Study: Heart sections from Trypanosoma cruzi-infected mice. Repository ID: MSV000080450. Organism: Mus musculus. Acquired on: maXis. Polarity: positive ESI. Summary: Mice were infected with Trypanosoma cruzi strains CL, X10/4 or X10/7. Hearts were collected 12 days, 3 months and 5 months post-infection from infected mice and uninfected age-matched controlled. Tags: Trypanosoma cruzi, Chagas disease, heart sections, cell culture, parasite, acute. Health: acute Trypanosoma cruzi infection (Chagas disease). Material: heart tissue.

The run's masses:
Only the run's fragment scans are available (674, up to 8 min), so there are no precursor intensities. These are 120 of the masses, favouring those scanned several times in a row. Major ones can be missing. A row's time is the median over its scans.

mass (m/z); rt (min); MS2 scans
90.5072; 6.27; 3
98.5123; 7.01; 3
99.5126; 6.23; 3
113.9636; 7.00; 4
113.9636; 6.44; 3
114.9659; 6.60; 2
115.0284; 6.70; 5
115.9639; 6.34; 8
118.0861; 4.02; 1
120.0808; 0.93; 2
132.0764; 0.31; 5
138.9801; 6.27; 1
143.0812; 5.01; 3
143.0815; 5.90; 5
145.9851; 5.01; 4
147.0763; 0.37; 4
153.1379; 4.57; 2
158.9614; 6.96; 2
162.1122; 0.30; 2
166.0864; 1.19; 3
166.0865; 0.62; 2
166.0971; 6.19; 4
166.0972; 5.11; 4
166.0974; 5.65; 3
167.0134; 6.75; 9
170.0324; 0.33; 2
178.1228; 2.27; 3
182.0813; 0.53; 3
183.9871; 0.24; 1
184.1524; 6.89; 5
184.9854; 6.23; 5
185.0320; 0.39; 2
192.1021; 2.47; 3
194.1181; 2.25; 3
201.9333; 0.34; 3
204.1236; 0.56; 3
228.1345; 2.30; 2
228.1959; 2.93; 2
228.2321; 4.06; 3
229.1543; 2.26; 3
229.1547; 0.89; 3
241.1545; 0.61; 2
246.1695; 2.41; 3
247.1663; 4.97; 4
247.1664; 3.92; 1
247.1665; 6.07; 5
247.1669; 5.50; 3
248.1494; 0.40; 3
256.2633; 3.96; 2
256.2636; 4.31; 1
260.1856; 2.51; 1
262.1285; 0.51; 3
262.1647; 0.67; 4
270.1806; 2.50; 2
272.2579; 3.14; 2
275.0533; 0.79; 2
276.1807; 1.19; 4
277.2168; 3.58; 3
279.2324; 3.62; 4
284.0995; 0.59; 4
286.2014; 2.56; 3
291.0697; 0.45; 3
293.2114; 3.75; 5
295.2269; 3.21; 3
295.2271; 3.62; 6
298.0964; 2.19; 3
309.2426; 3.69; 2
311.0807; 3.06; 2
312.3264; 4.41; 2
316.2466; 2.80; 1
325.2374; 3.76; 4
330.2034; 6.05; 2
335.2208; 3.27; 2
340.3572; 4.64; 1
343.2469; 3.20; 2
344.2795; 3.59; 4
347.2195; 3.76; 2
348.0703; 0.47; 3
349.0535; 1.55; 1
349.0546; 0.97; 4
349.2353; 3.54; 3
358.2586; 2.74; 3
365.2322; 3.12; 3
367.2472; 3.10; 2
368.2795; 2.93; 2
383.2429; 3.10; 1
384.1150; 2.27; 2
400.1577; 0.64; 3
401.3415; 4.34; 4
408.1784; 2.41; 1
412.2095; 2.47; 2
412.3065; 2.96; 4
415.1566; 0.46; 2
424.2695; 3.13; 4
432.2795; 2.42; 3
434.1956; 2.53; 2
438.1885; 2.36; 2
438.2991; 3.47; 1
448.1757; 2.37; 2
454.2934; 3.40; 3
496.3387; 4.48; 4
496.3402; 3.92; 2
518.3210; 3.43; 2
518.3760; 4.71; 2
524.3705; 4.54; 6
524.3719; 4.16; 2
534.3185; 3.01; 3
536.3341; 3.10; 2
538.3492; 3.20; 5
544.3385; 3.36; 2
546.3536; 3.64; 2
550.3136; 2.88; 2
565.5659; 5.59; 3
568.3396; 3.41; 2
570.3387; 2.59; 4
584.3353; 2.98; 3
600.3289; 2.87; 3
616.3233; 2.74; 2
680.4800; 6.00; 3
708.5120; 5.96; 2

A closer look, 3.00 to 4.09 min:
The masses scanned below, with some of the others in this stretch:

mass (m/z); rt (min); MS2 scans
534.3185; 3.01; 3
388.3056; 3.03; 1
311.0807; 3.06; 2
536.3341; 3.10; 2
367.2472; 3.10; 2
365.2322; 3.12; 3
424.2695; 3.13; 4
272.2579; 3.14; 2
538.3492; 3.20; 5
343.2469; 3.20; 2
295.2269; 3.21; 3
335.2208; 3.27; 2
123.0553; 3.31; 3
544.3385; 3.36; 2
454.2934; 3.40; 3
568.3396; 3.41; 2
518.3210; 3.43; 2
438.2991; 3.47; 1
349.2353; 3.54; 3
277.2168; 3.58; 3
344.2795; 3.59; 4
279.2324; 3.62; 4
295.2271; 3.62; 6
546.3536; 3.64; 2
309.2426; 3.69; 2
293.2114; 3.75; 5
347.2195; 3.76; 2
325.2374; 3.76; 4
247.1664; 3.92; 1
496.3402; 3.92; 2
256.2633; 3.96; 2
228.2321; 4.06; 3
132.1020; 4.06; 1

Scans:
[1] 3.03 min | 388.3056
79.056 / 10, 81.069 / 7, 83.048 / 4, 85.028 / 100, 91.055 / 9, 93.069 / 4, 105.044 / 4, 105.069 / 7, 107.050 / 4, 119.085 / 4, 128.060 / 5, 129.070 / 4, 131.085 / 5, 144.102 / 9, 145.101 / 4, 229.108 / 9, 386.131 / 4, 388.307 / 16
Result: CAR 14:0;O, C21H41NO5, [M+H]+; acylcarnitine by its class-specific fragments. The places of the oxygens and of any double bond are not determined.
Assigned peaks: m/z 388.307 C21H42NO5+ precursor | m/z 144.102 C7H14NO2+ | m/z 131.085 C10H11+ | m/z 107.050 C7H7O+ | m/z 105.069 C8H9+ | m/z 91.055 C7H7+ | m/z 85.028 C4H5O2+ | m/z 83.048 C5H7O+ | m/z 81.069 C6H9+ | m/z 79.056 C6H7+

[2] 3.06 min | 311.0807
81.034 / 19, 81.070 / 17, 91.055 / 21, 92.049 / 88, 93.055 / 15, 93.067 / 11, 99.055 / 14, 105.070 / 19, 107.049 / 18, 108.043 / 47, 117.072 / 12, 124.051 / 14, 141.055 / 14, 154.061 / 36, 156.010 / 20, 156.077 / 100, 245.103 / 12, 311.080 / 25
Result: [M+H]+ of C12H14N4O4S. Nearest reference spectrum Sulfadimethoxine, COc1cc(NS(=O)(=O)c2ccc(N)cc2)nc(OC)n1; the fit is partial, so an isomer is as likely. Compound class: Benzene and substituted derivatives.
Assigned peaks: m/z 311.080 C12H15N4O4S+ precursor | m/z 245.103 C12H13N4O2+ | m/z 156.077 C6H10N3O2+ | m/z 154.061 C6H8N3O2+ | m/z 141.055 C7H9O3+ | m/z 124.051 C5H6N3O+ | m/z 108.043 C6H6NO+ | m/z 99.055 C4H7N2O+ | m/z 92.049 C6H6N+

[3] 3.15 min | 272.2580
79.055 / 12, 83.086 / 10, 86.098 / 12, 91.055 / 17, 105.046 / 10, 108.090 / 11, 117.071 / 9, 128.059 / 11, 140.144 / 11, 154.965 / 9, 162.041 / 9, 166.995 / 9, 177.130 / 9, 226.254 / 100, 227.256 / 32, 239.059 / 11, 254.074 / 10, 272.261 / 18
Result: The ion is C16H34NO2+. Class: Carboxylic acids and derivatives.
Assigned peaks: m/z 272.261 C16H34NO2+ precursor | m/z 226.254 C15H32N+ | m/z 140.144 C9H18N+ | m/z 91.055 C7H7+ | m/z 83.086 C6H11+ | m/z 79.055 C6H7+

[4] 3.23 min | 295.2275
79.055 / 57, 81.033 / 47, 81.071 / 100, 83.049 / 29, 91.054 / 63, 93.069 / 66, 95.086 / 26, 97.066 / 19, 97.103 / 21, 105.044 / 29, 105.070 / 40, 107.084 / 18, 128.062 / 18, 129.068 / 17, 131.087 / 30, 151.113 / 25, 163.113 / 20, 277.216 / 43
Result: The ion is C18H31O3+.
Assigned peaks: m/z 277.216 C18H29O2+ | m/z 163.113 C11H15O+ | m/z 151.113 C10H15O+ | m/z 131.087 C10H11+ | m/z 129.068 C10H9+ | m/z 107.084 C8H11+ | m/z 105.070 C8H9+ | m/z 97.103 C7H13+ | m/z 97.066 C6H9O+ | m/z 95.086 C7H11+ | m/z 93.069 C7H9+ | m/z 91.054 C7H7+ | m/z 83.049 C5H7O+ | m/z 81.071 C6H9+ | m/z 81.033 C5H5O+ | m/z 79.055 C6H7+

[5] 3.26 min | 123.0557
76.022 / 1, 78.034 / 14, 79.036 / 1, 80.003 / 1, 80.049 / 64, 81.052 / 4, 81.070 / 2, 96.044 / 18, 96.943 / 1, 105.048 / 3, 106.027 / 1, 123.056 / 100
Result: Best structure, with high confidence: Nicotinamide, NC(=O)c1cccnc1 (C6H6N2O, [M+H]+). Class: Pyridines and derivatives.
Ranked candidates for C6H6N2O [M+H]+: Nicotinamide, NC(=O)c1cccnc1, p=0.91 | something else, p=0.09
Assigned peaks: m/z 123.056 C6H7N2O+ precursor | m/z 96.044 C5H6NO+ | m/z 80.049 C5H6N+ | m/z 78.034 C5H4N+

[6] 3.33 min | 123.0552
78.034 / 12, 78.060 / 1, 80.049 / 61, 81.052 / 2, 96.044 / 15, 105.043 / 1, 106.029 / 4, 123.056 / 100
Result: Best structure, with high confidence: Nicotinamide, NC(=O)c1cccnc1 (C6H6N2O, [M+H]+). Class: Pyridines and derivatives.
Ranked candidates for C6H6N2O [M+H]+: Nicotinamide, NC(=O)c1cccnc1, p=0.91 | something else, p=0.09
Assigned peaks: m/z 123.056 C6H7N2O+ precursor | m/z 106.029 C6H4NO+ | m/z 96.044 C5H6NO+ | m/z 80.049 C5H6N+ | m/z 78.034 C5H4N+

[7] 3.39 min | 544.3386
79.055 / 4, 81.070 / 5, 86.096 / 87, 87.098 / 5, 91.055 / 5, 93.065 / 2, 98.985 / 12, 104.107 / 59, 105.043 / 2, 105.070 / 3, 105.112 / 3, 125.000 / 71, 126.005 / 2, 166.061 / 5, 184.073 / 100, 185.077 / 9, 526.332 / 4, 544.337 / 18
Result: [M+H]+ of LPC 20:4, C28H50NO7P (rule-based lipid annotation). Double-bond position and branching are not determined.
Assigned peaks: m/z 544.337 C28H51NO7P+ precursor | m/z 184.073 C5H15NO4P+ | m/z 166.061 C5H13NO3P+ | m/z 125.000 C2H6O4P+ | m/z 104.107 C5H14NO+ | m/z 98.985 H4O4P+ | m/z 91.055 C7H7+ | m/z 86.096 C5H12N+ | m/z 81.070 C6H9+ | m/z 79.055 C6H7+

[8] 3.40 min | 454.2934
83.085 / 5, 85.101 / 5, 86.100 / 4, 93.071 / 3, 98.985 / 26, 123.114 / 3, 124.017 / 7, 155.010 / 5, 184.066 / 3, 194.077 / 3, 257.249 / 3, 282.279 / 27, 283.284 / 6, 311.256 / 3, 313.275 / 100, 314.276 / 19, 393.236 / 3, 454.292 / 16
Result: Lipid: LPE 16:0 (C21H44NO7P, [M+H]+). The spectrum gives chain length, not branching or attachment site.
Assigned peaks: m/z 454.292 C21H45NO7P+ precursor | m/z 313.275 C19H37O3+ | m/z 282.279 C18H36NO+ | m/z 155.010 C3H8O5P+ | m/z 98.985 H4O4P+ | m/z 85.101 C6H13+ | m/z 83.085 C6H11+

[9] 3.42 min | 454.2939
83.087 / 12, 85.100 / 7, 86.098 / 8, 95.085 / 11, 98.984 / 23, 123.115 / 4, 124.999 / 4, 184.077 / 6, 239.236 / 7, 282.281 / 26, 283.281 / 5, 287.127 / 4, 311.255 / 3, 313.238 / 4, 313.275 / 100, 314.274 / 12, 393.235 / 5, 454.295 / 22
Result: The ion is C21H45NO7P+. Class: Glycerophospholipids.
Assigned peaks: m/z 454.295 C21H45NO7P+ precursor | m/z 393.235 C19H38O6P+ | m/z 313.275 C19H37O3+ | m/z 282.281 C18H36NO+ | m/z 239.236 C16H31O+ | m/z 184.077 C12H10NO+ | m/z 124.999 C2H6O4P+ | m/z 98.984 H4O4P+ | m/z 95.085 C7H11+ | m/z 86.098 C5H12N+ | m/z 85.100 C6H13+ | m/z 83.087 C6H11+

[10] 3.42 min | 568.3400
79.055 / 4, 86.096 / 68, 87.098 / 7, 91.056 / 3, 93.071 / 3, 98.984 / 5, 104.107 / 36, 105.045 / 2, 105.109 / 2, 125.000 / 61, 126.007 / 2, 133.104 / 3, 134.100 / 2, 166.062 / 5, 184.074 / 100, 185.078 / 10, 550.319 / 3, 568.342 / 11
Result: Lipid: LPC 22:6 (C30H50NO7P, [M+H]+). The chain is known only by its carbons and double bonds.
Assigned peaks: m/z 166.062 C5H13NO3P+ | m/z 125.000 C2H6O4P+ | m/z 104.107 C5H14NO+ | m/z 98.984 H4O4P+ | m/z 86.096 C5H12N+

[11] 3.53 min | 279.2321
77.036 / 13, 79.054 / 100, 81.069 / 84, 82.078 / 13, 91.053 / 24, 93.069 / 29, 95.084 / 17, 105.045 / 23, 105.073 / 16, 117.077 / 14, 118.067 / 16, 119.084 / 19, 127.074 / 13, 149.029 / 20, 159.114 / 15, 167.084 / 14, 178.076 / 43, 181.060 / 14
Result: The ion is C18H31O2+.
Assigned peaks: m/z 127.074 C7H11O2+ | m/z 119.084 C9H11+ | m/z 95.084 C7H11+ | m/z 93.069 C7H9+ | m/z 91.053 C7H7+ | m/z 81.069 C6H9+ | m/z 79.054 C6H7+

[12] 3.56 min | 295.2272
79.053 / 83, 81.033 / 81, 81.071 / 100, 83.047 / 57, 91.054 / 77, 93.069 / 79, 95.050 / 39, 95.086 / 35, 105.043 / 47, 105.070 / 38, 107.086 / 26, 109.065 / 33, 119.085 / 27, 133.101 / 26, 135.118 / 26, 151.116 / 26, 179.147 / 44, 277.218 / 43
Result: Best ion formula, uncertain: C18H31O3+.
Assigned peaks: m/z 277.218 C18H29O2+ | m/z 135.118 C10H15+ | m/z 133.101 C10H13+ | m/z 119.085 C9H11+ | m/z 109.065 C7H9O+ | m/z 107.086 C8H11+ | m/z 105.070 C8H9+ | m/z 95.086 C7H11+ | m/z 95.050 C6H7O+ | m/z 93.069 C7H9+ | m/z 91.054 C7H7+ | m/z 83.047 C5H7O+ | m/z 81.071 C6H9+ | m/z 81.033 C5H5O+ | m/z 79.053 C6H7+

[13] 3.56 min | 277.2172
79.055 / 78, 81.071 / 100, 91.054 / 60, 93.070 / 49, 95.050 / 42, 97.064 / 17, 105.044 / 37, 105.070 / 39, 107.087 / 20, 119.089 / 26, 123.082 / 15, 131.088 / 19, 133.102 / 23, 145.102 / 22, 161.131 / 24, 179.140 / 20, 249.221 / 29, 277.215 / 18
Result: The ion is C18H29O2+.
Assigned peaks: m/z 277.215 C18H29O2+ precursor | m/z 249.221 C17H29O+ | m/z 161.131 C12H17+ | m/z 145.102 C11H13+ | m/z 133.102 C10H13+ | m/z 123.082 C8H11O+ | m/z 107.087 C8H11+ | m/z 105.070 C8H9+ | m/z 97.064 C6H9O+ | m/z 95.050 C6H7O+ | m/z 93.070 C7H9+ | m/z 91.054 C7H7+ | m/z 81.071 C6H9+ | m/z 79.055 C6H7+

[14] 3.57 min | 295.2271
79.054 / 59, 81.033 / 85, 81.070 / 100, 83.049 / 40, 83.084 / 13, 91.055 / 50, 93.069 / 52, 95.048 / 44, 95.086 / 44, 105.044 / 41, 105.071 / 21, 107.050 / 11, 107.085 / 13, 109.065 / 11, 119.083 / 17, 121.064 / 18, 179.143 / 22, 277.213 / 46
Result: Best ion formula, uncertain: C18H31O3+.
Assigned peaks: m/z 277.213 C18H29O2+ | m/z 179.143 C12H19O+ | m/z 121.064 C8H9O+ | m/z 109.065 C7H9O+ | m/z 107.085 C8H11+ | m/z 105.071 C8H9+ | m/z 95.086 C7H11+ | m/z 95.048 C6H7O+ | m/z 93.069 C7H9+ | m/z 91.055 C7H7+ | m/z 83.084 C6H11+ | m/z 83.049 C5H7O+ | m/z 81.070 C6H9+ | m/z 81.033 C5H5O+ | m/z 79.054 C6H7+

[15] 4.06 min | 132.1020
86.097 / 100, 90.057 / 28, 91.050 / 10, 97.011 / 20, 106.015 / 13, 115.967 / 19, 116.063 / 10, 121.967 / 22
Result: Ion C6H14NO2+, likely [M+H]+ of C6H13NO2; structure open. Much of the strong signal is not assigned to this ion.

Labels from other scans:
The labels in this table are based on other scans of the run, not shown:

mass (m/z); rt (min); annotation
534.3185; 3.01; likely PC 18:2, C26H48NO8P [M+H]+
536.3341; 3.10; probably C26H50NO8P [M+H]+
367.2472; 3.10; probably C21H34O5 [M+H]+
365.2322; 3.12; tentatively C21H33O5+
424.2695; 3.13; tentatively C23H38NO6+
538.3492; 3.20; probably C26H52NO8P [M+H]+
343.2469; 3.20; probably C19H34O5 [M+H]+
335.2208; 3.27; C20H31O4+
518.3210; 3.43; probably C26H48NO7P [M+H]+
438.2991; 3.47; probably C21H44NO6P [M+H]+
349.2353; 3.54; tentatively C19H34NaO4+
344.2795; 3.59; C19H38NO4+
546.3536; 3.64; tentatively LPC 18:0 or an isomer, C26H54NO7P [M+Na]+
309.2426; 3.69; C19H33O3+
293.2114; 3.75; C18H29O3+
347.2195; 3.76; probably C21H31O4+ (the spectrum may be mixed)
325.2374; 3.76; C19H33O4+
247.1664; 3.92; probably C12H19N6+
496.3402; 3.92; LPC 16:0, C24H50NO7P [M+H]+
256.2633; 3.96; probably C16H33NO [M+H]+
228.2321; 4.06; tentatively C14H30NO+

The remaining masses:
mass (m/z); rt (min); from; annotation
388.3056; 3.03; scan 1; CAR 14:0;O, C21H41NO5 [M+H]+
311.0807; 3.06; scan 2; tentatively Sulfadimethoxine or an isomer, C12H14N4O4S [M+H]+, often an added standard
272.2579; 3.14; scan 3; C16H34NO2+
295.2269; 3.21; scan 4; C18H31O3+
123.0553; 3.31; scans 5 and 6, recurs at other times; Nicotinamide, C6H6N2O [M+H]+ (perhaps background, or a peak's tail)
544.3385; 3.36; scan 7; LPC 20:4, C28H50NO7P [M+H]+
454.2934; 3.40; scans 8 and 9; LPE 16:0, C21H44NO7P [M+H]+
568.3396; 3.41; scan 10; LPC 22:6, C30H50NO7P [M+H]+
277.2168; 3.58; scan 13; C18H29O2+
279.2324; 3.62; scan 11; C18H31O2+
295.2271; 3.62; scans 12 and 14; tentatively C18H31O3+
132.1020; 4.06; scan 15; probably C6H13NO2 [M+H]+ (the spectrum may be mixed)